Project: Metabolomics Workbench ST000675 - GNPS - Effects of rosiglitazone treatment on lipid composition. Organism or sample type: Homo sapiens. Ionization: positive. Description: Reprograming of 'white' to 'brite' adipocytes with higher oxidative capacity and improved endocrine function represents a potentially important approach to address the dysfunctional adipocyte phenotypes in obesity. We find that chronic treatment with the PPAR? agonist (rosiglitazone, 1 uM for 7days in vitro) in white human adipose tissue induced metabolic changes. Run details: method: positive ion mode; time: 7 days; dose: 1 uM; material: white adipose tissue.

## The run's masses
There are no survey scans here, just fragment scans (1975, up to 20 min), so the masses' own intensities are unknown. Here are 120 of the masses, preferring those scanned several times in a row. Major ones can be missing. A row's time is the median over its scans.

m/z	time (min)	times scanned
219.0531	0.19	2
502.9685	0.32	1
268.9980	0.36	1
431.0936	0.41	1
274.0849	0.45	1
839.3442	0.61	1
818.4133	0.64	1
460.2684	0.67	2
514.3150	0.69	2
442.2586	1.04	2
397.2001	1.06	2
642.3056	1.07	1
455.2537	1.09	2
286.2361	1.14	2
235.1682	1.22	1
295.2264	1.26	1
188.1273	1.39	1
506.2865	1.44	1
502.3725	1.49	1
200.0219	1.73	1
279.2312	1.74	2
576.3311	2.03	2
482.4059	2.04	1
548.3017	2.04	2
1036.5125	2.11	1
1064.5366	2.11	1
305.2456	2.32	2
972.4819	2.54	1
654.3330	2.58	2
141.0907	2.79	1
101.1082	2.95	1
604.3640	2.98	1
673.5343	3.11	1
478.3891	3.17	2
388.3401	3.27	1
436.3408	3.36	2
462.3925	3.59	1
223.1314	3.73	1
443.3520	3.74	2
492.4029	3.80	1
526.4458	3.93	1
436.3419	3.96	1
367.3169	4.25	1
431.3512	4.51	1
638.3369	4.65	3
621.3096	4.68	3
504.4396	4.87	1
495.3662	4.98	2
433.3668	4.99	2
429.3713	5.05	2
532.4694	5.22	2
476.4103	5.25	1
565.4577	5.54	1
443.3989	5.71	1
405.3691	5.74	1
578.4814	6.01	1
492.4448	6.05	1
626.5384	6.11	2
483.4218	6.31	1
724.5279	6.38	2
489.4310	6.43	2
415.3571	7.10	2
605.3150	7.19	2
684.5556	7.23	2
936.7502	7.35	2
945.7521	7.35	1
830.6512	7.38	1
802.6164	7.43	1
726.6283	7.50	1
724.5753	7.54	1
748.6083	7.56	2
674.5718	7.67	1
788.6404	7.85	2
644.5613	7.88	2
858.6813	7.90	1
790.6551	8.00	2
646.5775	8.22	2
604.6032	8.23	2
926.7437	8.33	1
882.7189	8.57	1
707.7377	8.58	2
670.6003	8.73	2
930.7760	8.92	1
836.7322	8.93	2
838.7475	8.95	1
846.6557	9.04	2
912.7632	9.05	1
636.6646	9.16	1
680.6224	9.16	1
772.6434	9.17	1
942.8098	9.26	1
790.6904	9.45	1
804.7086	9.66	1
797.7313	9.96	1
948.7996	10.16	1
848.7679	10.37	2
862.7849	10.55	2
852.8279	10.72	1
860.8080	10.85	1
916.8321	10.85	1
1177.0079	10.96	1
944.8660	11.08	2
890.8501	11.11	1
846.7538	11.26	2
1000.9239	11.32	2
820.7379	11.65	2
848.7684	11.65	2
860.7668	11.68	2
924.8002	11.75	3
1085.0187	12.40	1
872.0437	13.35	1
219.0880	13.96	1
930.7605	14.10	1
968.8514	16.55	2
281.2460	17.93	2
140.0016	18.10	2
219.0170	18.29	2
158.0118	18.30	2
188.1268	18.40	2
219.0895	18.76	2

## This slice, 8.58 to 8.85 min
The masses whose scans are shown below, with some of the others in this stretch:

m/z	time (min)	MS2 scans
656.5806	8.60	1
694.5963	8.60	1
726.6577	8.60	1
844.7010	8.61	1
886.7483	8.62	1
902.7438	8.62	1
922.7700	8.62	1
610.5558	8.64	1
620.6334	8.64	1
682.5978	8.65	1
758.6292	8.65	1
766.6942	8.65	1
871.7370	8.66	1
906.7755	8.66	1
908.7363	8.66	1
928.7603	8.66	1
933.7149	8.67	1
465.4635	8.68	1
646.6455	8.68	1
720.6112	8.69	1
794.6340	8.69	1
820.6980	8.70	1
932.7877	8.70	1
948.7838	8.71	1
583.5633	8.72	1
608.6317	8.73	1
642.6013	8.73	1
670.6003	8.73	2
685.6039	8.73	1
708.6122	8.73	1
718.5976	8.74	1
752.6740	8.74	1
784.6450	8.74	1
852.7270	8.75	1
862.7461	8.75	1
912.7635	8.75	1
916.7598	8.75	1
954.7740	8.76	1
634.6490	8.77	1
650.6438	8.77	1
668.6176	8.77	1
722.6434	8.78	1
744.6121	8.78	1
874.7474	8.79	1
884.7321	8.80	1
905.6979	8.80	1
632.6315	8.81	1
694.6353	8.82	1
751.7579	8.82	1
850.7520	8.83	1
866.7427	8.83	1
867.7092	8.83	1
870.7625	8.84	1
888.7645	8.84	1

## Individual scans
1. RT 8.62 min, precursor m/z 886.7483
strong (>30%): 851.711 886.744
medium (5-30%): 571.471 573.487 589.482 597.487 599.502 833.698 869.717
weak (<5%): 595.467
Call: Fragments: 851.711 C55H95O6+, 599.502 C39H67O4+, 597.487 C39H65O4+, 589.482 C37H65O5+, 573.487 C37H65O4+, 571.471 C37H63O4+. Best ion formula, uncertain: C55H100NO7+.

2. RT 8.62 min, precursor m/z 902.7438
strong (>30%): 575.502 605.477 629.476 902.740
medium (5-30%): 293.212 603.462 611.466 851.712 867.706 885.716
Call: Precursor loses NH3 to 885.716, H2O + NH3 to 867.706. Best ion formula, uncertain: C55H100NO8+.

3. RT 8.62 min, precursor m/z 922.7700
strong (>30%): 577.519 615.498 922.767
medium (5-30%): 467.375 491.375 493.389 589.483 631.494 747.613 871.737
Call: Fragment formulas: 747.613 C46H83O7+, 589.483 C37H65O5+, 577.519 C37H69O4+. Best ion formula, uncertain: C55H104NO9+.

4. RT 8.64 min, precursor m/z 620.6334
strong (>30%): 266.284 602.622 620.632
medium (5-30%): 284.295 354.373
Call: Fragments: 602.622 C41H80NO+, 354.373 C23H48NO+, 266.284 C18H36N+. Composition C41H82NO2+; not identified further. Class: Sphingolipids.

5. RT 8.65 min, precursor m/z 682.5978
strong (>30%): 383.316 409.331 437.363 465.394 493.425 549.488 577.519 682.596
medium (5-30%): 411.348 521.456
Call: Peaks explained: 465.394 C29H53O4+, 409.331 C25H45O4+, 383.316 C23H43O4+. Lipid: TG 38:1 (C41H76O6, [M+NH4]+).

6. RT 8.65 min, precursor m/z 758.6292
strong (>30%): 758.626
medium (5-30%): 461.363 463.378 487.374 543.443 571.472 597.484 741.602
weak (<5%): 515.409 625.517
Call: Fragment formulas: 741.602 C47H81O6+, 463.378 C29H51O4+, 461.363 C29H49O4+. triacylglycerol; TG 44:5; C47H80O6; [M+NH4]+.

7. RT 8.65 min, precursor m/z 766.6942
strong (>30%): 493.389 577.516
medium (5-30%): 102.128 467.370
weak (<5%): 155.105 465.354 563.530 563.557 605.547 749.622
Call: Assigned ions: 577.516 C37H69O4+, 467.370 C28H51O5+. C47H92NO6+; most likely C47H88O6 as [M+NH4]+. No structure assigned.

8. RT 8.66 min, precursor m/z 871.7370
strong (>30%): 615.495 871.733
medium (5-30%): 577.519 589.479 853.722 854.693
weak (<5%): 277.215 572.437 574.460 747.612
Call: Best ion formula, uncertain: C55H99O7+. This ion alone may not settle the call.

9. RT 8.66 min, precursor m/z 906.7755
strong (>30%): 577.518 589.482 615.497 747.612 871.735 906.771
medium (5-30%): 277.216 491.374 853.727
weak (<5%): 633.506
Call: Fragments: 871.735 C55H99O7+, 747.612 C46H83O7+, 577.518 C37H69O4+. Composition C55H104NO8+; not identified further. Class: Glycerolipids.

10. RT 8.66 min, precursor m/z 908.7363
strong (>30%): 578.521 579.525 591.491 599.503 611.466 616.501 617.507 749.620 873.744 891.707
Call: Best ion formula, uncertain: C55H99NNaO7+. This ion alone may not settle the call.

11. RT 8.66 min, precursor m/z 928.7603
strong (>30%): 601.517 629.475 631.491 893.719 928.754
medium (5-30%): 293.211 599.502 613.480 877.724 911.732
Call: Composition C55H103NNaO8+; not identified further. This ion alone may not settle the call.

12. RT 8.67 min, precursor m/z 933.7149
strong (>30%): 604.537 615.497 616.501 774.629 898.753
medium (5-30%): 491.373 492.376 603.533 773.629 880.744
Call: Composition C57H98NaO8+; not identified further. Class: Glycerolipids. This ion alone may not settle the call.

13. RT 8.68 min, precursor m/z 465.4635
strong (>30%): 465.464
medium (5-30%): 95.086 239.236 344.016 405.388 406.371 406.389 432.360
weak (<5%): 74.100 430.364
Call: Precursor loses C3H9N to 406.389. By mass alone: 95.086 C7H11+. Formula: undetermined. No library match.

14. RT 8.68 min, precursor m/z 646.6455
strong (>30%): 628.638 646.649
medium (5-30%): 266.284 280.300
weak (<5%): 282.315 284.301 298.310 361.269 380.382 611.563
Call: Precursor loses H2O to 628.638. Assigned ions: 628.638 C43H82NO+, 282.315 C19H40N+, 280.300 C19H38N+, 266.284 C18H36N+. C43H84NO2+; most likely C43H85NO3 as [M+H-H2O]+. No structure assigned.

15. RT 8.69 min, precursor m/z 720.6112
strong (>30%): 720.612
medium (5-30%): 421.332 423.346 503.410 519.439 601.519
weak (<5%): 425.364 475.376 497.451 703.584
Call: Fragments: 601.519 C39H69O4+, 423.346 C26H47O4+. Lipid: TG 41:3 (C44H78O6, [M+NH4]+).

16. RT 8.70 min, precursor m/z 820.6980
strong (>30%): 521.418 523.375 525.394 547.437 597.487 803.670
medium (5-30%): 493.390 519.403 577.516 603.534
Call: Precursor loses NH3 to 803.670. Best ion formula, uncertain: C50H94NO7+. This scan alone may not settle the call.

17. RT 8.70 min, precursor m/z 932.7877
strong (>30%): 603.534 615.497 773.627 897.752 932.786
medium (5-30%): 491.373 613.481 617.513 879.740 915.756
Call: Assigned product ions: 897.752 C57H101O7+, 773.627 C48H85O7+, 615.497 C39H67O5+, 603.534 C39H71O4+. Best ion formula, uncertain: C57H106NO8+.

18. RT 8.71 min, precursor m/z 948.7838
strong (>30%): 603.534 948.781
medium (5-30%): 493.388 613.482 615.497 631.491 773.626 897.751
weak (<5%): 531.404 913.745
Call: Precursor loses H2O + NH3 to 913.745. Assigned ions: 773.626 C48H85O7+, 615.497 C39H67O5+, 603.534 C39H71O4+. Best ion formula, uncertain: C57H106NO9+.

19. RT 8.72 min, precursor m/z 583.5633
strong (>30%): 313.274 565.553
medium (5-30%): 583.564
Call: Assigned product ions: 565.553 C37H73O3+, 313.274 C19H37O3+. Composition C37H75O4+; not identified further. Class: Glycerolipids.

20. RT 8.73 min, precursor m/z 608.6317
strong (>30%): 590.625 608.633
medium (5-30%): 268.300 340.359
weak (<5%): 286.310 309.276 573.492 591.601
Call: Assigned ions: 590.625 C40H80NO+, 340.359 C22H46NO+, 268.300 C18H38N+. C40H82NO2+; most likely C40H81NO2 as [M+H]+. No structure assigned. Class: Fatty Acyls.

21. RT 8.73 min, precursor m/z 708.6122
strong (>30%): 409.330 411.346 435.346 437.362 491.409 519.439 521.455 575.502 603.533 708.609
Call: Fragment formulas: 491.409 C31H55O4+, 409.330 C25H45O4+. Level 3: TG 40:2 | C43H78O6 | [M+NH4]+.

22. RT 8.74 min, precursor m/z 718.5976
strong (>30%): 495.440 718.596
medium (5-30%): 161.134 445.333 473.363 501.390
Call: [M+NH4]+ of C44H76O6; a weak lead is (3-hexadecanoyloxy-2-octadecanoyloxypropyl) benzoate, CCCCCCCCCCCCCCCCCC(=O)OC(COC(=O)CCCCCCCCCCCCCCC)COC(=O)c1ccccc1 or something close to it.

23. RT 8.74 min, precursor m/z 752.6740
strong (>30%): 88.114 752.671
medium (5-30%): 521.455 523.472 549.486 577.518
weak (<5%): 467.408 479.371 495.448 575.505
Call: Composition C46H90NO6+; not identified further. Class: Glycerolipids.

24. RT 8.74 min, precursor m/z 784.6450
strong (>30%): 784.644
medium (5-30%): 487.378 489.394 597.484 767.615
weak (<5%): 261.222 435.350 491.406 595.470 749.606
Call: Peaks explained: 767.615 C49H83O6+, 597.484 C39H65O4+, 489.394 C31H53O4+, 487.378 C31H51O4+. Level 3: TG 46:6 | C49H82O6 | [M+NH4]+.

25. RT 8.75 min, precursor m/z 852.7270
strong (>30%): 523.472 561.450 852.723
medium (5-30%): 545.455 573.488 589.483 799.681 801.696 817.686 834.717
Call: Precursor loses H2O to 834.717. Peaks explained: 834.717 C51H96NO7+, 799.681 C51H91O6+, 523.472 C33H63O4+. Best ion formula, uncertain: C51H98NO8+.

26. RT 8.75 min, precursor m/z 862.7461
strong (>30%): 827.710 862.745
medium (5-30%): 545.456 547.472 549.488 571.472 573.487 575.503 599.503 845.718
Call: Assigned ions: 827.710 C53H95O6+, 573.487 C37H65O4+, 547.472 C35H63O4+. C53H100NO7+; most likely C53H96O7 as [M+NH4]+. No structure assigned.

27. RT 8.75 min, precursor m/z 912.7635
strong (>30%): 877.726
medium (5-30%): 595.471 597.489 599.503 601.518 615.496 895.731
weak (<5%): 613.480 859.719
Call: Precursor loses H2O + NH3 to 877.726. Assigned product ions: 877.726 C57H97O6+, 615.496 C39H67O5+, 601.518 C39H69O4+, 599.503 C39H67O4+, 597.489 C39H65O4+, 595.471 C39H63O4+. Best ion formula, uncertain: C57H102NO7+.

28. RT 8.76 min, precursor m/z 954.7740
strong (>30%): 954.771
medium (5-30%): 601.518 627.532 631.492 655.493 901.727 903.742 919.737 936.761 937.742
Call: Composition C57H105NNaO8+; not identified further. This ion alone may not settle the call.

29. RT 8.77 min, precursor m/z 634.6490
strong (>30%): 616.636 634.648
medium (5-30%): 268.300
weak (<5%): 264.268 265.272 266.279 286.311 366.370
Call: Peaks explained: 616.636 C42H82NO+, 268.300 C18H38N+. Composition C42H84NO2+; not identified further.

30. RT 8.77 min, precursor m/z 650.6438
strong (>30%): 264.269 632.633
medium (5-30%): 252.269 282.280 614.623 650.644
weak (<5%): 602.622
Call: Assigned ions: 632.633 C42H82NO2+, 614.623 C42H80NO+, 282.280 C18H36NO+, 264.269 C18H34N+, 252.269 C17H34N+. ceramide; Cer 18:1;O2/24:0; C42H83NO3; [M+H]+.

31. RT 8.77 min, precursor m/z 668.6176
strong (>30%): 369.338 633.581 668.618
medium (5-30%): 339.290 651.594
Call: Fragment formulas: 633.581 C41H77O4+, 369.338 C23H45O3+. [M+NH4]+ of DG 18:1_20:0, C41H78O5 (rule-based lipid annotation).

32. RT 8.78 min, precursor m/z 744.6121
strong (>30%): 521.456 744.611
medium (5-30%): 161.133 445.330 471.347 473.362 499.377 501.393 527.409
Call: Assigned ions: 527.409 C34H55O4+, 521.456 C33H61O4+, 471.347 C30H47O4+. Best ion formula, uncertain: C46H82NO6+.

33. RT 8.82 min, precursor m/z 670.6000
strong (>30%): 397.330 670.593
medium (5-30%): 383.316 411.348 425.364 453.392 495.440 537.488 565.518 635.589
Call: Fragment formulas: 495.440 C31H59O4+, 453.392 C28H53O4+, 425.364 C26H49O4+, 397.330 C24H45O4+. Composition C40H80NO6+; not identified further. Class: Glycerolipids.

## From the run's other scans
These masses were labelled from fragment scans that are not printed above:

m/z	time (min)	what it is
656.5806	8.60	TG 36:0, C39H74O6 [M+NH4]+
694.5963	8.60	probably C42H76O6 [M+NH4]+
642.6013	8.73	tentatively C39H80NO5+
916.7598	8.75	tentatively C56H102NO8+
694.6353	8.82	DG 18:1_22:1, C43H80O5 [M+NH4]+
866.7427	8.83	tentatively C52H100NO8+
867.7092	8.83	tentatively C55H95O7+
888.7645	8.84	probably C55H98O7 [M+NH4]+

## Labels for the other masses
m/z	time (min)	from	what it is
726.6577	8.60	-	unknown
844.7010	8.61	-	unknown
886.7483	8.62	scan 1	tentatively C55H100NO7+
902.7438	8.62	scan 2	tentatively C55H100NO8+
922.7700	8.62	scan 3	tentatively C55H104NO9+
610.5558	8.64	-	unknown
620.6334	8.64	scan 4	C41H82NO2+
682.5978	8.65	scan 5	TG 38:1, C41H76O6 [M+NH4]+
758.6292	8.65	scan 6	TG 44:5, C47H80O6 [M+NH4]+
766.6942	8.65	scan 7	probably C47H88O6 [M+NH4]+
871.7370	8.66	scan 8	tentatively C55H99O7+
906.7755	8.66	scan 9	C55H104NO8+
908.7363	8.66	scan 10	tentatively C55H99NNaO7+
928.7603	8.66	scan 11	probably C55H103NNaO8+
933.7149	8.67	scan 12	probably C57H98NaO8+
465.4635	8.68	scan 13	unknown
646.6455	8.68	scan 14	probably C43H85NO3 [M+H-H2O]+
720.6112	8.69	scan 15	TG 41:3, C44H78O6 [M+NH4]+
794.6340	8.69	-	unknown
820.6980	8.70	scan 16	tentatively C50H94NO7+
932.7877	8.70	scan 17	tentatively C57H106NO8+
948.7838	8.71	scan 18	tentatively C57H106NO9+
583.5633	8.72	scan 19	C37H75O4+
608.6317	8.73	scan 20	probably C40H81NO2 [M+H]+
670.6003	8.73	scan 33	C40H80NO6+
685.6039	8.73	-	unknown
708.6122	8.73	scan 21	TG 40:2, C43H78O6 [M+NH4]+
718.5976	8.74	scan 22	tentatively (3-hexadecanoyloxy-2-octadecanoyloxypropyl) benzoate or an isomer, C44H76O6 [M+NH4]+
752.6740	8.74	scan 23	C46H90NO6+
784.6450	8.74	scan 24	TG 46:6, C49H82O6 [M+NH4]+
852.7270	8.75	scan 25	tentatively C51H98NO8+
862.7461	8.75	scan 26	probably C53H96O7 [M+NH4]+
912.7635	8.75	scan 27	tentatively C57H102NO7+
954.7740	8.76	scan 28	probably C57H105NNaO8+
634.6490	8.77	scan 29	C42H84NO2+
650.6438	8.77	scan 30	Cer 18:1;O2/24:0, C42H83NO3 [M+H]+
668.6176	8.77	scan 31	DG 18:1_20:0, C41H78O5 [M+NH4]+
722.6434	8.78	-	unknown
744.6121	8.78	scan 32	tentatively C46H82NO6+
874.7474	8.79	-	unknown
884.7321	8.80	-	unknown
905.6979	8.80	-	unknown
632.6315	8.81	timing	probably [M+H-H2O]+ of the molecule that gives 650.6438 (Cer 18:1;O2/24:0)
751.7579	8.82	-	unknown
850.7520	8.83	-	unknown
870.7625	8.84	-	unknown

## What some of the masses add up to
- At 8.77 min, 2 masses probably come from one molecule, Cer 18:1;O2/24:0 (C42H83NO3): 650.6438 [M+H]+ and 632.6315 [M+H-H2O]+.